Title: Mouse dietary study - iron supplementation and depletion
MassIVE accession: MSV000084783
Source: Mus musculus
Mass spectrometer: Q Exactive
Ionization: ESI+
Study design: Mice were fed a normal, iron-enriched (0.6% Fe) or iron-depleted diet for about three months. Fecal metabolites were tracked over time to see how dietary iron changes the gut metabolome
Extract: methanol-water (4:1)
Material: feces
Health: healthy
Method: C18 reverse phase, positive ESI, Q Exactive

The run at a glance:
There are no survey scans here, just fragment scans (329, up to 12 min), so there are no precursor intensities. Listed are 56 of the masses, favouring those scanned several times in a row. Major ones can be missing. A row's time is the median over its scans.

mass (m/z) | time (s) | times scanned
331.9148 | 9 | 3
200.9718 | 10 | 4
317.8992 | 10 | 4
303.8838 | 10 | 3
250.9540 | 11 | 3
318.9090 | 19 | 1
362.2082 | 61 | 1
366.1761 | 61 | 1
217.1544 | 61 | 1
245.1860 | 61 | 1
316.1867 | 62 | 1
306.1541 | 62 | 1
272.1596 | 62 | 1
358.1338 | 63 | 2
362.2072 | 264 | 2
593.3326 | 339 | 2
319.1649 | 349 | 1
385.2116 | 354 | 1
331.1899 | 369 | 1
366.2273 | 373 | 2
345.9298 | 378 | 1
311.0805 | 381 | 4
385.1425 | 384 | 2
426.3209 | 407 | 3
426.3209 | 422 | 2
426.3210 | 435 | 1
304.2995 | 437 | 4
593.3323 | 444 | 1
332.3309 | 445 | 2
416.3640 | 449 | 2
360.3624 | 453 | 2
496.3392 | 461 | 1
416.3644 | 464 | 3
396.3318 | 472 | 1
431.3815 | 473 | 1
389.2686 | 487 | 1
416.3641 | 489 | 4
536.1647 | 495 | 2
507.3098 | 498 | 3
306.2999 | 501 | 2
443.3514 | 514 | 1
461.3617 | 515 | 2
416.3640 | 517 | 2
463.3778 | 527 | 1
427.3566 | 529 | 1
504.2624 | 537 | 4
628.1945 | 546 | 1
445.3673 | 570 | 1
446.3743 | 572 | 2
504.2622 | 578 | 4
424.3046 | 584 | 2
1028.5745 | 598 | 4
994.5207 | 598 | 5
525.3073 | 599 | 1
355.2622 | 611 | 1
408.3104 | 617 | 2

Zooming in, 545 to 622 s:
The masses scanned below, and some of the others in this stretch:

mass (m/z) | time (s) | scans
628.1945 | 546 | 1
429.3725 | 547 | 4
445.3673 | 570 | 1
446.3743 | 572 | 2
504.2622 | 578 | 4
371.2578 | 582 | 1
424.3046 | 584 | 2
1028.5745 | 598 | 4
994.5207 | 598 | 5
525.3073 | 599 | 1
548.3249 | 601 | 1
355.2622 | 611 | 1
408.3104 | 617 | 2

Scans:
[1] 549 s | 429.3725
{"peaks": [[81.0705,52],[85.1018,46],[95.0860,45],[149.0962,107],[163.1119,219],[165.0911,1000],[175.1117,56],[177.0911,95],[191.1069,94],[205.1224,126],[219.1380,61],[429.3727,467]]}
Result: Composition C29H49O2+; not identified further.
Peak formulas, by exact mass:
81.0705 C6H9+
85.1018 C6H13+
95.0860 C7H11+
149.0962 C10H13O+
163.1119 C11H15O+
165.0911 C10H13O2+
175.1117 C12H15O+
177.0911 C11H13O2+
191.1069 C12H15O2+
205.1224 C13H17O2+
219.1380 C14H19O2+
429.3727 C29H49O2+ precursor

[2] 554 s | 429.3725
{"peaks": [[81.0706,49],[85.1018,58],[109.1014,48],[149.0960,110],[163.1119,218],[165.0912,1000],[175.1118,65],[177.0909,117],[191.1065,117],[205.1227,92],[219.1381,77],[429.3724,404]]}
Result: Composition C29H49O2+; not identified further.
Peak formulas, by exact mass:
81.0706 C6H9+
85.1018 C6H13+
109.1014 C8H13+
149.0960 C10H13O+
163.1119 C11H15O+
165.0912 C10H13O2+
175.1118 C12H15O+
177.0909 C11H13O2+
191.1065 C12H15O2+
205.1227 C13H17O2+
219.1381 C14H19O2+
429.3724 C29H49O2+ precursor
Chance of each structure for C29H48O2 [M+H]+:
Cc1c(C)c2c(c(C)c1O)CCC(C)(C=CCC(C)CCCC(C)CCCC(C)C)O2, p=0.26
other, p=0.74

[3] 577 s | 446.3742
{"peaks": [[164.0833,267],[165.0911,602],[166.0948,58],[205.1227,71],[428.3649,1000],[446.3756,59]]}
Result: Level 4: C27H47N3O2 | [M+H]+.
Peak formulas, by exact mass:
164.0833 C10H12O2+•
165.0911 C10H13O2+
205.1227 C13H17O2+
428.3649 C27H46N3O+ (H2O lost)
446.3756 C27H48N3O2+ precursor

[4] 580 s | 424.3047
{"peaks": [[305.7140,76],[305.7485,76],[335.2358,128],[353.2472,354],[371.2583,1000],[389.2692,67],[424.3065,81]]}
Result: Likely 3-Dehydrocholic acid, CC(CCC(=O)O)C1CCC2C3C(O)CC4CC(=O)CCC4(C)C3CC(O)C12C or a close isomer (C24H38O5, [M+NH4]+).
Peak formulas, by exact mass:
353.2472 C24H33O2+
371.2583 C24H35O3+ (2 H2O + NH3 lost)
389.2692 C24H37O4+ (H2O + NH3 lost)
424.3065 C24H42NO5+ precursor
Chance of each structure for C24H38O5 [M+NH4]+:
3-Dehydrocholic acid, CC(CCC(=O)O)C1CCC2C3C(O)CC4CC(=O)CCC4(C)C3CC(O)C12C, p=0.33
other, p=0.67

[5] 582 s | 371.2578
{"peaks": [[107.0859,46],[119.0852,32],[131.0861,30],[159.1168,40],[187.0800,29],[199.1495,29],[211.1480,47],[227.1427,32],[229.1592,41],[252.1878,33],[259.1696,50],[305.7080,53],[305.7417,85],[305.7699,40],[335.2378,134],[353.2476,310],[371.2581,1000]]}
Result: Elutes with scan 4, and together they fit one molecule, C24H38O5, as [M+NH4]+ there and [M+H-2H2O]+ here. So this ion is probably C24H35O3+.
Peak formulas, by exact mass:
107.0859 C8H11+
119.0852 C9H11+
131.0861 C10H11+
159.1168 C12H15+
199.1495 C15H19+ (C9H16O3 lost)
211.1480 C16H19+ (C8H16O3 lost)
227.1427 C16H19O+ (C8H16O2 lost)
229.1592 C16H21O+ (C8H14O2 lost)
252.1878 C19H24+•
259.1696 C17H23O2+ (C7H12O lost)
335.2378 C24H31O+ (2 H2O lost)
353.2476 C24H33O2+ (H2O lost)
371.2581 C24H35O3+ precursor

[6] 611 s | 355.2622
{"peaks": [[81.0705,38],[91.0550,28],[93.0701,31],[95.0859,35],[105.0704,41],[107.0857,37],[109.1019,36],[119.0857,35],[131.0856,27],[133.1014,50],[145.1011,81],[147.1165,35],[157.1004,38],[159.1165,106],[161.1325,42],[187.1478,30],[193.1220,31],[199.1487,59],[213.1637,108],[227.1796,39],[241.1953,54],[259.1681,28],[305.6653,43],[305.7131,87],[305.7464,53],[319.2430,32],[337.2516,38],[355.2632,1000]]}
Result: Composition C24H35O2+; not identified further. Possibly formed in the source.
Peak formulas, by exact mass:
81.0705 C6H9+
91.0550 C7H7+
93.0701 C7H9+
95.0859 C7H11+
105.0704 C8H9+
107.0857 C8H11+
109.1019 C8H13+
119.0857 C9H11+
131.0856 C10H11+
133.1014 C10H13+
145.1011 C11H13+
147.1165 C11H15+
159.1165 C12H15+ (C12H20O2 lost)
161.1325 C12H17+ (C12H18O2 lost)
187.1478 C14H19+ (C10H16O2 lost)
193.1220 C12H17O2+ (C12H18 lost)
199.1487 C15H19+ (C9H16O2 lost)
213.1637 C16H21+ (C8H14O2 lost)
227.1796 C17H23+ (C7H12O2 lost)
241.1953 C18H25+ (C6H10O2 lost)
319.2430 C24H31+ (2 H2O lost)
337.2516 C24H33O+ (H2O lost)
355.2632 C24H35O2+ precursor

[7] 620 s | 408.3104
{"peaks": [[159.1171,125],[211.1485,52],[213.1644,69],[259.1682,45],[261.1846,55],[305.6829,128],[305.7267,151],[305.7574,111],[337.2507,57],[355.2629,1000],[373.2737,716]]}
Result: Composition C24H42NO4+; not identified further.
Peak formulas, by exact mass:
159.1171 C12H15+
211.1485 C16H19+
213.1644 C16H21+
261.1846 C17H25O2+ (C7H17NO2 lost)
355.2629 C24H35O2+ (2 H2O + NH3 lost)
373.2737 C24H37O3+ (H2O + NH3 lost)
Chance of each structure:
7alpha-hydroxy-3-oxo-5beta-cholan-24-oate, CC(CCC(=O)O)C1CCC2C3C(O)CC4CC(=O)CCC4(C)C3CCC12C as [M+NH4]+, p=0.10
Apocholic acid, CC(CCC(=O)O)C1CCC2=C3CCC4CC(O)CCC4(C)C3CC(O)C21C as [M+NH4]+, p=0.10
CC(CCC(=O)O)C1CCC2C3C(O)CC4CC(N)CCC4(C)C3CC(O)C12C as [M+H]+, p=0.03
other, p=0.77

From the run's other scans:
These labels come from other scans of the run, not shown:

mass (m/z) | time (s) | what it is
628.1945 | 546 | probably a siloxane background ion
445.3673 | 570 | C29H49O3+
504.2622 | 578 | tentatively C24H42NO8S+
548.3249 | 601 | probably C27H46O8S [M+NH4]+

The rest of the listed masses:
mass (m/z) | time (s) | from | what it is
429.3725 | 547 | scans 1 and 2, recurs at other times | C29H49O2+ (perhaps background, or a peak's tail)
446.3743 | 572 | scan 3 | probably C27H47N3O2 [M+H]+
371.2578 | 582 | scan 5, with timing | probably [M+H-2H2O]+ of the molecule that gives 424.3046 (likely 3-Dehydrocholic acid or an isomer)
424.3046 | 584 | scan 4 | likely 3-Dehydrocholic acid or an isomer, C24H38O5 [M+NH4]+
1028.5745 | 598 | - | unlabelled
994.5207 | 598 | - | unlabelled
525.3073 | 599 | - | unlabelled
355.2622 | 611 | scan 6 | C24H35O2+
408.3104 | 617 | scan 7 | C24H42NO4+

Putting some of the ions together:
- At 584 s, 2 masses probably come from one molecule, likely 3-Dehydrocholic acid or an isomer (C24H38O5): 424.3046 [M+NH4]+ and 371.2578 [M+H-2H2O]+.